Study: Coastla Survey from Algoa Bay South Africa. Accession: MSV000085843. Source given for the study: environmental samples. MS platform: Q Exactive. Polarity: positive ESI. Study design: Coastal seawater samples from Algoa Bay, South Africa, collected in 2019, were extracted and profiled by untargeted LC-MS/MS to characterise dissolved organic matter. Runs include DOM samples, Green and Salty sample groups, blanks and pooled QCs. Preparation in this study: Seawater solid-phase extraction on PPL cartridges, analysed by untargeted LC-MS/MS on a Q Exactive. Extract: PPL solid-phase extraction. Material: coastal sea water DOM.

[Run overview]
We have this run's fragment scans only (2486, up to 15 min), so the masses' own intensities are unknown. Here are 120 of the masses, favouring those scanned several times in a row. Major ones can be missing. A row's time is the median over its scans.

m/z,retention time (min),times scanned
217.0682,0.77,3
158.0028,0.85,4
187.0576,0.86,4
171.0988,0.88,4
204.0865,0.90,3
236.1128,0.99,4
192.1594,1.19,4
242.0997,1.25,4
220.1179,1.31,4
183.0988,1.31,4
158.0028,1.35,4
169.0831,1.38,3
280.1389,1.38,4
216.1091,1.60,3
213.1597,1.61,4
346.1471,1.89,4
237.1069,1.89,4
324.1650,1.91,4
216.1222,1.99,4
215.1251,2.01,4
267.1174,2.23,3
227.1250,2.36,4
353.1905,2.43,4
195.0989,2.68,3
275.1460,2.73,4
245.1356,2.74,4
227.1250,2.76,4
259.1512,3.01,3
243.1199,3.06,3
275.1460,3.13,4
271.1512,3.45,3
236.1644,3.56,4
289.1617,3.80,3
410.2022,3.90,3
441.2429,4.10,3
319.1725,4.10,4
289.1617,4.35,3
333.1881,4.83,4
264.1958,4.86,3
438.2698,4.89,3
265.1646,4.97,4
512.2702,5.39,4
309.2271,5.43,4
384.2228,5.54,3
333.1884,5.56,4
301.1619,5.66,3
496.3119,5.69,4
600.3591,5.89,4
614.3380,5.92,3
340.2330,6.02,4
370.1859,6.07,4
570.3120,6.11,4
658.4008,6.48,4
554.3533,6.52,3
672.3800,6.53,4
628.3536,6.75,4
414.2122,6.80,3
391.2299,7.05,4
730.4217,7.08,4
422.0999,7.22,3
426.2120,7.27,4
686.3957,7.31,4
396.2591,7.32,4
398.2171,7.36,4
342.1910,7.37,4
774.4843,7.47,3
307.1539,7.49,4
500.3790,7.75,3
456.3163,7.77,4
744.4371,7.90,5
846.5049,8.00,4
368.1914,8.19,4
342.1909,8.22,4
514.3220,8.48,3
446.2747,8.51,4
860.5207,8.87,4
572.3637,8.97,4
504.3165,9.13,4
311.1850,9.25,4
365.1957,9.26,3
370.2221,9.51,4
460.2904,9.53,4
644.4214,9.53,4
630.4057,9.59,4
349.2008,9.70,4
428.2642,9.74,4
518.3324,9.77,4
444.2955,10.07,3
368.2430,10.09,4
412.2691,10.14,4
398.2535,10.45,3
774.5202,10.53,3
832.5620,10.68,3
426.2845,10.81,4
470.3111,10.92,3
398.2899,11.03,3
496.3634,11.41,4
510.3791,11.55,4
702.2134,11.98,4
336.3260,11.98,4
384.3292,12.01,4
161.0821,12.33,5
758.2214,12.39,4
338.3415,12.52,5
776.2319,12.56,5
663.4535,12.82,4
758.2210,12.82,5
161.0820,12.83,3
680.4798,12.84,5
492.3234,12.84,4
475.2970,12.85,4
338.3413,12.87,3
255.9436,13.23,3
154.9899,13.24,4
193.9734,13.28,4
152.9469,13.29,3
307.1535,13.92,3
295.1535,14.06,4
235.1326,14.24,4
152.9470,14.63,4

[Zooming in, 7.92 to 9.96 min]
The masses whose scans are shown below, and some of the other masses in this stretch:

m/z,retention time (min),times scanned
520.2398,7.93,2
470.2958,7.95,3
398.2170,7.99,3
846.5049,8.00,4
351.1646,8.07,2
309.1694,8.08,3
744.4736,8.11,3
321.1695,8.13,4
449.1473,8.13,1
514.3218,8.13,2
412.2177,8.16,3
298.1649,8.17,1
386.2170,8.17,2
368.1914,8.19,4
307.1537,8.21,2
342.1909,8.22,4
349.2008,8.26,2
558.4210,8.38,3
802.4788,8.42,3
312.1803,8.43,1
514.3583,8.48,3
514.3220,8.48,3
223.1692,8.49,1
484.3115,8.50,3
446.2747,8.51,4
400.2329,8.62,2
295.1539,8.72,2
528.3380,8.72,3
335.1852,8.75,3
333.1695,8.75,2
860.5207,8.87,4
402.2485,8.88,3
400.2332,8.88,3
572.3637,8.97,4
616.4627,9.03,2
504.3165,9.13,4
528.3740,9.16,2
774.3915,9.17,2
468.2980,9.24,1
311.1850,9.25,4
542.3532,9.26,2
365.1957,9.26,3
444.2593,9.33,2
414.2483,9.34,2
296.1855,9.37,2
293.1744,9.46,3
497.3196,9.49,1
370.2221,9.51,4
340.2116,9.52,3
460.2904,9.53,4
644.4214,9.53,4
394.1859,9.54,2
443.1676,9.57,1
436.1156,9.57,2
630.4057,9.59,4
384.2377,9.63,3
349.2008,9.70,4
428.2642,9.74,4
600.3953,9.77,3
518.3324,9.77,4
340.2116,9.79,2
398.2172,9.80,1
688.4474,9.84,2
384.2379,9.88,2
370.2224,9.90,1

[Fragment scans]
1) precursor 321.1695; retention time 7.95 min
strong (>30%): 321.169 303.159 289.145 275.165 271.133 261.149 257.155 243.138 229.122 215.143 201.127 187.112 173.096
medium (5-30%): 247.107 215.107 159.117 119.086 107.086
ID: Ion C18H25O5+, likely [M+H]+ of C18H24O5; structure open. Confidence 0.87.
Peak assignments:
  321.169 C18H25O5+ precursor
  303.159 C18H23O4+ (H2O lost)
  289.145 C17H21O4+ (CH4O lost)
  275.165 C17H23O3+ (CH2O2 lost)
  271.133 C17H19O3+
  261.149 C16H21O3+ (C2H4O2 lost)
  257.155 C17H21O2+ (CH2O2 + H2O lost)
  243.138 C16H19O2+ (C2H6O3 lost)
  229.122 C15H17O2+ (C3H8O3 lost)
  215.143 C15H19O+ (C3H6O4 lost)
  215.107 C14H15O2+ (C4H10O3 lost)
  201.127 C14H17O+ (C4H8O4 lost)
  187.112 C13H15O+ (C5H10O4 lost)
  173.096 C12H13O+ (C6H12O4 lost)
  159.117 C12H15+ (C6H10O5 lost)
  119.086 C9H11+
  107.086 C8H11+

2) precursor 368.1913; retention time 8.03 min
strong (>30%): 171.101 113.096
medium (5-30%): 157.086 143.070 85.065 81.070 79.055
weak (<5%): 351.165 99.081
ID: Ion C15H30NO9+, likely [M+NH4]+ of C15H26O9; structure open. Confidence 0.88.
Peak assignments:
  171.101 C9H15O3+ (C6H15NO6 lost)
  157.086 C8H13O3+
  143.070 C7H11O3+
  113.096 C7H13O+
  99.081 C6H11O+
  85.065 C5H9O+
  81.070 C6H9+
  79.055 C6H7+
Structure candidates for C15H26O9 [M+NH4]+, most likely first:
  15% 2,2-bis(ethoxycarbonyloxymethyl)butyl ethyl carbonate, CCOC(=O)OCC(CC)(COC(=O)OCC)COC(=O)OCC
  85% something else

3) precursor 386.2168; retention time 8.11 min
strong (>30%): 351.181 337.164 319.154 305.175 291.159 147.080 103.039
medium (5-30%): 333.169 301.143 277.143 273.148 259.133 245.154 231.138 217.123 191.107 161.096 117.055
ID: Ion C19H32NO7+, likely [M+NH4]+ of C19H28O7; structure open. Confidence 0.99.
Peak assignments:
  351.181 C19H27O6+ (H2O + NH3 lost)
  319.154 C18H23O5+
  305.175 C18H25O4+
  301.143 C18H21O4+
  291.159 C17H23O4+
  277.143 C16H21O4+
  273.148 C17H21O3+
  259.133 C16H19O3+
  245.154 C16H21O2+
  191.107 C12H15O2+ (C7H17NO5 lost)
  161.096 C11H13O+
  147.080 C10H11O+
  117.055 C5H9O3+
  103.039 C4H7O3+

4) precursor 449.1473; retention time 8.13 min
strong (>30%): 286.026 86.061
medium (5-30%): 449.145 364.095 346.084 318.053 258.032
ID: Ion C22H26ClN2O6+, likely [M+H]+ of C22H25ClN2O6; structure open. Confidence 0.97.
Peak assignments:
  449.145 C22H26ClN2O6+ precursor
  364.095 C18H19ClNO5+ (C4H7NO lost)
  346.084 C18H17ClNO4+ (C4H9NO2 lost)
  318.053 C16H13ClNO4+ (C6H13NO2 lost)
  286.026 C15H9ClNO3+ (C7H17NO3 lost)
  258.032 C14H9ClNO2+ (C8H17NO4 lost)
  86.061 C4H8NO+
Structure candidates for C22H25ClN2O6 [M+H]+, most likely first:
  20% CCOC(=O)c1c(COCCNC(C)=O)nc(C)c(C(=O)OC)c1-c1ccccc1Cl (in silico)
  80% something else

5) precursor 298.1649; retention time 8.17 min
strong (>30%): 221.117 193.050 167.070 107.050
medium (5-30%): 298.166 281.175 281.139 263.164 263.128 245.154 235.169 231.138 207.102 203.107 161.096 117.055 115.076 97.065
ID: Ion C15H24NO5+, likely [M+NH4]+ of C15H20O5; structure open. Confidence 0.98.
Peak assignments:
  298.166 C15H24NO5+ precursor
  281.139 C15H21O5+ (NH3 lost)
  263.128 C15H19O4+ (H2O + NH3 lost)
  221.117 C13H17O3+ (C2H7NO2 lost)
  207.102 C12H15O3+ (C3H9NO2 lost)
  203.107 C13H15O2+
  167.070 C9H11O3+ (C6H13NO2 lost)
  161.096 C11H13O+ (C4H11NO4 lost)
  117.055 C5H9O3+ (C10H15NO2 lost)
  115.076 C6H11O2+ (C9H13NO3 lost)
  107.050 C7H7O+ (C8H17NO4 lost)
  97.065 C6H9O+

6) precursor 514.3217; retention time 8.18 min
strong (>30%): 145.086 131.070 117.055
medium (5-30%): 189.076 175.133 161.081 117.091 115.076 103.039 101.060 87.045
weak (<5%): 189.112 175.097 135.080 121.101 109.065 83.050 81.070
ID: Ion C23H48NO11+, likely [M+NH4]+ of C23H44O11; structure open. Confidence 0.95.
Peak assignments:
  189.112 C9H17O4+
  189.076 C8H13O5+
  175.133 C9H19O3+
  161.081 C7H13O4+
  145.086 C7H13O3+
  131.070 C6H11O3+
  117.091 C6H13O2+
  117.055 C5H9O3+
  115.076 C6H11O2+
  103.039 C4H7O3+
  101.060 C5H9O2+
  87.045 C4H7O2+
Structure candidates for C23H44O11 [M+NH4]+, most likely first:
  17% C=COCCOCCOCCOCCOCCOCCOCCOCCOCCC(=O)OCC
  4% C=CCOCCOCCOCCOCCOCCOCCOCCOCCOCCC(=O)OC
  79% something else

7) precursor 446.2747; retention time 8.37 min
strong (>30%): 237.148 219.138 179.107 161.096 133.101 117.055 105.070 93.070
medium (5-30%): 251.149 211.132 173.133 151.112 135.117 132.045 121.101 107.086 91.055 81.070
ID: Composition C22H40NO8+; not identified further. Confidence 0.92.
Peak assignments:
  251.149 C11H23O6+ (C11H17NO2 lost)
  237.148 C14H21O3+
  219.138 C14H19O2+
  179.107 C11H15O2+
  173.133 C13H17+
  161.096 C11H13O+
  151.112 C10H15O+
  135.117 C10H15+
  133.101 C10H13+
  121.101 C9H13+
  117.055 C5H9O3+
  107.086 C8H11+
  105.070 C8H9+
  93.070 C7H9+
  91.055 C7H7+
  81.070 C6H9+

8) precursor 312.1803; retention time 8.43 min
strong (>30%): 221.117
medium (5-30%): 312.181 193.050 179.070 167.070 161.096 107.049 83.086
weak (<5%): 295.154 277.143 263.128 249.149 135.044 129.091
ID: Composition C16H26NO5+; not identified further. Confidence 0.99. Class: Benzene and substituted derivatives.
Peak assignments:
  312.181 C16H26NO5+ precursor
  277.143 C16H21O4+ (H2O + NH3 lost)
  221.117 C13H17O3+ (C3H9NO2 lost)
  179.070 C10H11O3+ (C6H15NO2 lost)
  167.070 C9H11O3+ (C7H15NO2 lost)
  161.096 C11H13O+ (C5H13NO4 lost)
  129.091 C7H13O2+ (C9H13NO3 lost)
  107.049 C7H7O+
  83.086 C6H11+

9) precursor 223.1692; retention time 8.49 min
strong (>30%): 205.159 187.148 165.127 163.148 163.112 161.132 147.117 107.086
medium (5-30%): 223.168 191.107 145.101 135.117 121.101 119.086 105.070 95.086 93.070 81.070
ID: Composition C14H23O2+; not identified further. Confidence 1.00.
Peak assignments:
  223.168 C14H23O2+ precursor
  205.159 C14H21O+ (H2O lost)
  187.148 C14H19+ (2 H2O lost)
  165.127 C11H17O+ (C3H6O lost)
  163.148 C12H19+ (C2H4O2 lost)
  163.112 C11H15O+ (C3H8O lost)
  161.132 C12H17+ (C2H6O2 lost)
  147.117 C11H15+ (C3H8O2 lost)
  145.101 C11H13+
  135.117 C10H15+ (C4H8O2 lost)
  121.101 C9H13+ (C5H10O2 lost)
  119.086 C9H11+ (C5H12O2 lost)
  107.086 C8H11+ (C6H12O2 lost)
  105.070 C8H9+ (C6H14O2 lost)
  95.086 C7H11+ (C7H12O2 lost)
  93.070 C7H9+ (C7H14O2 lost)
  81.070 C6H9+ (C8H14O2 lost)

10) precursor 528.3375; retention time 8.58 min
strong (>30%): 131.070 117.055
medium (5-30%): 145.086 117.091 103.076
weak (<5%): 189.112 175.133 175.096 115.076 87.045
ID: Ion C24H50NO11+, likely [M+NH4]+ of C24H46O11; structure open. Confidence 0.91.
Peak assignments:
  189.112 C9H17O4+
  145.086 C7H13O3+
  131.070 C6H11O3+
  117.091 C6H13O2+
  117.055 C5H9O3+
  103.076 C5H11O2+

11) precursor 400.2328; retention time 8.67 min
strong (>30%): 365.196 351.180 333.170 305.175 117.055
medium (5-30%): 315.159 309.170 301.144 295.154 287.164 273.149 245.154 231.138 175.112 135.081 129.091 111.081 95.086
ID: Ion C20H34NO7+, likely [M+NH4]+ of C20H30O7; structure open. Confidence 0.98.
Peak assignments:
  365.196 C20H29O6+ (H2O + NH3 lost)
  351.180 C19H27O6+
  333.170 C19H25O5+
  315.159 C19H23O4+
  309.170 C17H25O5+ (C3H9NO2 lost)
  305.175 C18H25O4+
  301.144 C18H21O4+
  295.154 C16H23O5+ (C4H11NO2 lost)
  287.164 C18H23O3+
  273.149 C17H21O3+
  175.112 C12H15O+
  135.081 C9H11O+
  129.091 C7H13O2+
  117.055 C5H9O3+
  111.081 C7H11O+
  95.086 C7H11+

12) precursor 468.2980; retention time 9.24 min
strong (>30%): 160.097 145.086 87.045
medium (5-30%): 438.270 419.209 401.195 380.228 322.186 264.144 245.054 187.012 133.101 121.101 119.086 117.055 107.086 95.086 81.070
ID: Fragments with one fitting formula: 160.097 C7H14NO3+, 145.086 C7H13O3+, 133.101 C10H13+, 121.101 C9H13+, 119.086 C9H11+, 117.055 C5H9O3+, 107.086 C8H11+, 95.086 C7H11+, 87.045 C4H7O2+, 81.070 C6H9+.

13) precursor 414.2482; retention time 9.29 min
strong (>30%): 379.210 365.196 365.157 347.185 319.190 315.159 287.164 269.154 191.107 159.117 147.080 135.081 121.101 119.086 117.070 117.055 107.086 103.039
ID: Ion formula probably C21H36NO7+. Confidence 0.58.
Peak assignments:
  365.196 C20H29O6+
  347.185 C20H27O5+
  319.190 C19H27O4+
  315.159 C19H23O4+
  287.164 C18H23O3+
  269.154 C18H21O2+
  191.107 C12H15O2+
  159.117 C12H15+
  147.080 C10H11O+
  135.081 C9H11O+
  121.101 C9H13+
  119.086 C9H11+
  117.070 C9H9+
  117.055 C5H9O3+
  107.086 C8H11+
  103.039 C4H7O3+

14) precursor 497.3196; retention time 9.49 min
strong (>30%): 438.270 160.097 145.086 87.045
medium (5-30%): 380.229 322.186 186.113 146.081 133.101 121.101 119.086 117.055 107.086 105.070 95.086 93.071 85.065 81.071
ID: Fragments with one fitting formula: 160.097 C7H14NO3+, 145.086 C7H13O3+, 133.101 C10H13+, 121.101 C9H13+, 119.086 C9H11+, 117.055 C5H9O3+, 107.086 C8H11+, 105.070 C8H9+, 87.045 C4H7O2+.

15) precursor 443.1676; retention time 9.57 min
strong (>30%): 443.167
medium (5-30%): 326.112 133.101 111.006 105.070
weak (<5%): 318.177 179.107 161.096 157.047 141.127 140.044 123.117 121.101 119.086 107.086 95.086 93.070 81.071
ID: Ion formula probably C22H28NaO8+. Confidence 0.81.
Peak assignments:
  443.167 C22H28NaO8+ precursor
  326.112 C17H19NaO5+•
  179.107 C11H15O2+
  161.096 C11H13O+
  157.047 C5H10NaO4+
  141.127 C9H17O+
  133.101 C10H13+
  123.117 C9H15+
  121.101 C9H13+
  119.086 C9H11+
  111.006 C3H4NaO3+
  107.086 C8H11+
  105.070 C8H9+
  95.086 C7H11+
  93.070 C7H9+
  81.071 C6H9+

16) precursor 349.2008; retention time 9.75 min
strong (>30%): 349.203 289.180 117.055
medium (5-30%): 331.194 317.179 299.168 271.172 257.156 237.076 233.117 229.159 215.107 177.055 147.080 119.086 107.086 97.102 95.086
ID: Composition C20H29O5+; not identified further. Confidence 1.00.
Peak assignments:
  349.203 C20H29O5+ precursor
  289.180 C18H25O3+ (C2H4O2 lost)
  237.076 C12H13O5+ (C8H16 lost)
  233.117 C14H17O3+ (C6H12O2 lost)
  229.159 C16H21O+ (C4H8O4 lost)
  215.107 C14H15O2+ (C6H14O3 lost)
  177.055 C10H9O3+ (C10H20O2 lost)
  147.080 C10H11O+
  119.086 C9H11+
  117.055 C5H9O3+
  107.086 C8H11+
  97.102 C7H13+
  95.086 C7H11+

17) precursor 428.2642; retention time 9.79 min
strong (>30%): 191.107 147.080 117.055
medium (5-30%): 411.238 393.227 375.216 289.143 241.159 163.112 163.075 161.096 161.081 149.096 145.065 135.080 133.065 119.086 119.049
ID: Ion C22H38NO7+, likely [M+NH4]+ of C22H34O7; structure open. Confidence 0.92.
Peak assignments:
  411.238 C22H35O7+ (NH3 lost)
  393.227 C22H33O6+ (H2O + NH3 lost)
  375.216 C22H31O5+ (2 H2O + NH3 lost)
  191.107 C12H15O2+
  163.112 C11H15O+
  163.075 C10H11O2+
  161.096 C11H13O+
  161.081 C7H13O4+
  149.096 C10H13O+
  147.080 C10H11O+
  145.065 C10H9O+
  135.080 C9H11O+
  133.065 C9H9O+
  119.086 C9H11+
  119.049 C8H7O+
  117.055 C5H9O3+

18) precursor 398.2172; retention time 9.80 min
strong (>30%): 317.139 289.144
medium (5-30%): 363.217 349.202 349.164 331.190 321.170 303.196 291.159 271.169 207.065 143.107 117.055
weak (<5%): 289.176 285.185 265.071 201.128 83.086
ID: Ion C20H32NO7+, likely [M+NH4]+ of C20H28O7; structure open. Confidence 0.98.
Peak assignments:
  321.170 C18H25O5+ (C2H7NO2 lost)
  317.139 C18H21O5+
  303.196 C19H27O3+ (CH5NO4 lost)
  291.159 C17H23O4+ (C3H9NO3 lost)
  289.144 C17H21O4+
  285.185 C19H25O2+
  271.169 C18H23O2+
  207.065 C11H11O4+ (C9H21NO3 lost)
  201.128 C14H17O+ (C6H15NO6 lost)
  143.107 C8H15O2+
  117.055 C5H9O3+

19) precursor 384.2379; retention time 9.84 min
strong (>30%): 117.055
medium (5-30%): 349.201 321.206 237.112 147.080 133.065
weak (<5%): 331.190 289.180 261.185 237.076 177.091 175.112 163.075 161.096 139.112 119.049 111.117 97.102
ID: Ion C20H34NO6+, likely [M+NH4]+ of C20H30O6; structure open. Confidence 0.99.
Peak assignments:
  349.201 C20H29O5+ (H2O + NH3 lost)
  331.190 C20H27O4+ (2 H2O + NH3 lost)
  321.206 C19H29O4+ (CH5NO2 lost)
  289.180 C18H25O3+
  237.112 C13H17O4+ (C7H17NO2 lost)
  147.080 C10H11O+
  133.065 C9H9O+
  117.055 C5H9O3+

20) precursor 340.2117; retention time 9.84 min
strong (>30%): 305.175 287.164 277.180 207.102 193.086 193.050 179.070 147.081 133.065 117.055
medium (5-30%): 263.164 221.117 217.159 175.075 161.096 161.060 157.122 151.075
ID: Composition C18H30NO5+; not identified further. Confidence 1.00.
Peak assignments:
  305.175 C18H25O4+ (H2O + NH3 lost)
  287.164 C18H23O3+ (2 H2O + NH3 lost)
  277.180 C17H25O3+ (CH5NO2 lost)
  263.164 C16H23O3+ (C2H7NO2 lost)
  221.117 C13H17O3+ (C5H13NO2 lost)
  217.159 C15H21O+ (C3H9NO4 lost)
  207.102 C12H15O3+ (C6H15NO2 lost)
  193.086 C11H13O3+ (C7H17NO2 lost)
  179.070 C10H11O3+ (C8H19NO2 lost)
  175.075 C11H11O2+
  161.096 C11H13O+ (C7H17NO4 lost)
  161.060 C10H9O2+
  157.122 C9H17O2+ (C9H13NO3 lost)
  151.075 C9H11O2+ (C9H19NO3 lost)
  147.081 C10H11O+ (C8H19NO4 lost)
  133.065 C9H9O+
  117.055 C5H9O3+

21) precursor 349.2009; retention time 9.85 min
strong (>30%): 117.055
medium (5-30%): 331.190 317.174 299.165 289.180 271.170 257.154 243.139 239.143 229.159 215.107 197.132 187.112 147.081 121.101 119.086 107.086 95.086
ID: Composition C20H29O5+; not identified further. Confidence 1.00.
Peak assignments:
  331.190 C20H27O4+ (H2O lost)
  299.165 C19H23O3+
  289.180 C18H25O3+ (C2H4O2 lost)
  271.170 C18H23O2+ (C2H6O3 lost)
  257.154 C17H21O2+ (C3H8O3 lost)
  243.139 C16H19O2+ (C4H10O3 lost)
  239.143 C17H19O+
  229.159 C16H21O+ (C4H8O4 lost)
  215.107 C14H15O2+ (C6H14O3 lost)
  197.132 C15H17+ (C5H12O5 lost)
  187.112 C13H15O+ (C7H14O4 lost)
  147.081 C10H11O+
  121.101 C9H13+
  119.086 C9H11+
  117.055 C5H9O3+
  107.086 C8H11+
  95.086 C7H11+

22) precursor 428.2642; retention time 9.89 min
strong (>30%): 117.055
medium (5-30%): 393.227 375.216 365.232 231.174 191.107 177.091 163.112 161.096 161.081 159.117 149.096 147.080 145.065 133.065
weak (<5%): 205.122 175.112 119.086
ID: Ion C22H38NO7+, likely [M+NH4]+ of C22H34O7; structure open. Confidence 0.93.
Peak assignments:
  393.227 C22H33O6+ (H2O + NH3 lost)
  365.232 C21H33O5+ (CH5NO2 lost)
  231.174 C16H23O+ (C6H15NO6 lost)
  191.107 C12H15O2+
  177.091 C11H13O2+
  175.112 C12H15O+
  163.112 C11H15O+
  161.096 C11H13O+
  161.081 C7H13O4+
  159.117 C12H15+
  149.096 C10H13O+
  147.080 C10H11O+
  145.065 C10H9O+
  133.065 C9H9O+
  119.086 C9H11+
  117.055 C5H9O3+

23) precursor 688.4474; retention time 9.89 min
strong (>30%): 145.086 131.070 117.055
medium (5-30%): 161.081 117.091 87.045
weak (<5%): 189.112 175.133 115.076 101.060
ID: Ion C32H66NO14+, likely [M+NH4]+ of C32H62O14; structure open. Confidence 0.97.
Peak assignments:
  161.081 C7H13O4+
  145.086 C7H13O3+
  131.070 C6H11O3+
  117.091 C6H13O2+
  117.055 C5H9O3+
  115.076 C6H11O2+
  87.045 C4H7O2+

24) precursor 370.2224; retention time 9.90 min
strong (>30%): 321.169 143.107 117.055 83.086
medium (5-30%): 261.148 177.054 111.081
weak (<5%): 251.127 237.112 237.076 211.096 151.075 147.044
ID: Ion C19H32NO6+, likely [M+NH4]+ of C19H28O6; structure open. Confidence 0.99.
Peak assignments:
  321.169 C18H25O5+
  261.148 C16H21O3+
  177.054 C10H9O3+
  143.107 C8H15O2+
  117.055 C5H9O3+
  111.081 C7H11O+
  83.086 C6H11+

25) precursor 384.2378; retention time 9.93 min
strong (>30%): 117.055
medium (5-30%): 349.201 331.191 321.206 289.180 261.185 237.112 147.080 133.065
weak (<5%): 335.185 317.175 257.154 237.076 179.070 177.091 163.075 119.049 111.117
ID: Ion C20H34NO6+, likely [M+NH4]+ of C20H30O6; structure open. Confidence 0.98.
Peak assignments:
  349.201 C20H29O5+ (H2O + NH3 lost)
  331.191 C20H27O4+ (2 H2O + NH3 lost)
  321.206 C19H29O4+ (CH5NO2 lost)
  289.180 C18H25O3+
  261.185 C17H25O2+ (C3H9NO4 lost)
  237.112 C13H17O4+ (C7H17NO2 lost)
  179.070 C10H11O3+
  147.080 C10H11O+
  133.065 C9H9O+
  117.055 C5H9O3+

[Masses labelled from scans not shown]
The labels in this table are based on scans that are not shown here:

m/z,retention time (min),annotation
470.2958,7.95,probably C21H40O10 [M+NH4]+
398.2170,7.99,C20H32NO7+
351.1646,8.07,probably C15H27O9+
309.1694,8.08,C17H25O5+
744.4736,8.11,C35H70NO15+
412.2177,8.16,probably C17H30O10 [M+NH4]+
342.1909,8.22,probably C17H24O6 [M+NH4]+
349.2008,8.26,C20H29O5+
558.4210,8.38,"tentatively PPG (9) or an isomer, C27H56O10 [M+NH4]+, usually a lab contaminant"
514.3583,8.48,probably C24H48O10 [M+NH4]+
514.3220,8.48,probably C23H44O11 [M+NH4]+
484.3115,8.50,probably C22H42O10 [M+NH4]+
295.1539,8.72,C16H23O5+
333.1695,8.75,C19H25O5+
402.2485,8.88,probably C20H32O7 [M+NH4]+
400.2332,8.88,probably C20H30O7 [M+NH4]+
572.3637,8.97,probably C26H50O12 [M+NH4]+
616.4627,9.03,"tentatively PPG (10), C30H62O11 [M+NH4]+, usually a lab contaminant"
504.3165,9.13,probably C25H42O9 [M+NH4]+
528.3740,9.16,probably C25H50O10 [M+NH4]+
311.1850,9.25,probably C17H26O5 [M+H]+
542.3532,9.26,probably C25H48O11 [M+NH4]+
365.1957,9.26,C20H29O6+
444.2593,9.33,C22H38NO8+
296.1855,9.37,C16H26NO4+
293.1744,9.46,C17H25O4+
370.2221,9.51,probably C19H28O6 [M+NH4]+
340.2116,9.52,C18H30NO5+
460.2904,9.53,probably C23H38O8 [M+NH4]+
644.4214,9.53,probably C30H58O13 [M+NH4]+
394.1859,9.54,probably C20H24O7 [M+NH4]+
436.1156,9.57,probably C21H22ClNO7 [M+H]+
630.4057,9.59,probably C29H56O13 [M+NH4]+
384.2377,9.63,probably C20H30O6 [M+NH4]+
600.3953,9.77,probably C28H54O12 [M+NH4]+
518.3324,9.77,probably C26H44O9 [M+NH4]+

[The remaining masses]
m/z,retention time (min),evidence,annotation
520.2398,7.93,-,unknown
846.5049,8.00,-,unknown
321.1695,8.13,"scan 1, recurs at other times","probably C18H24O5 [M+H]+ (perhaps background, or a peak's tail)"
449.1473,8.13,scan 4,probably C22H25ClN2O6 [M+H]+
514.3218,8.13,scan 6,probably C23H44O11 [M+NH4]+
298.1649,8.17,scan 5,probably C15H20O5 [M+NH4]+
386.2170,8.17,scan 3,probably C19H28O7 [M+NH4]+
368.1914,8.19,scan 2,probably C15H26O9 [M+NH4]+
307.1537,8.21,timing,probably [M+H-H2O]+ of the molecule that gives 342.1909 (C17H24O6)
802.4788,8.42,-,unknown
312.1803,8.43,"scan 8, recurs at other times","C16H26NO5+ (perhaps background, or a peak's tail)"
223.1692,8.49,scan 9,C14H23O2+
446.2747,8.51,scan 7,C22H40NO8+
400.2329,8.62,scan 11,probably C20H30O7 [M+NH4]+
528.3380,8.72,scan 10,probably C24H46O11 [M+NH4]+
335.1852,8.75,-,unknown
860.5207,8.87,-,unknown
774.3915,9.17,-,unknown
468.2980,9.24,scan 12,unknown
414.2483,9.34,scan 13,tentatively C21H36NO7+
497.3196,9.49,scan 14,unknown
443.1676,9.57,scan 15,tentatively C22H28NaO8+
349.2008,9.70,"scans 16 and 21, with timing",probably [M+H-H2O]+ of the molecule that gives 384.2377 (C20H30O6)
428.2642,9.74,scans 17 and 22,probably C22H34O7 [M+NH4]+
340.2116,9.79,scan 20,C18H30NO5+
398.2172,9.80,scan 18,probably C20H28O7 [M+NH4]+
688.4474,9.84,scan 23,probably C32H62O14 [M+NH4]+
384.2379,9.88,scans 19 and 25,probably C20H30O6 [M+NH4]+
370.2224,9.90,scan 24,probably C19H28O6 [M+NH4]+

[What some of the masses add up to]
- At 8.22 min, 2 masses probably come from one molecule, C17H24O6: 342.1909 [M+NH4]+ and 307.1537 [M+H-H2O]+.
- At 9.63 min, 2 masses probably come from one molecule, C20H30O6: 384.2377 [M+NH4]+ and 349.2008 [M+H-H2O]+.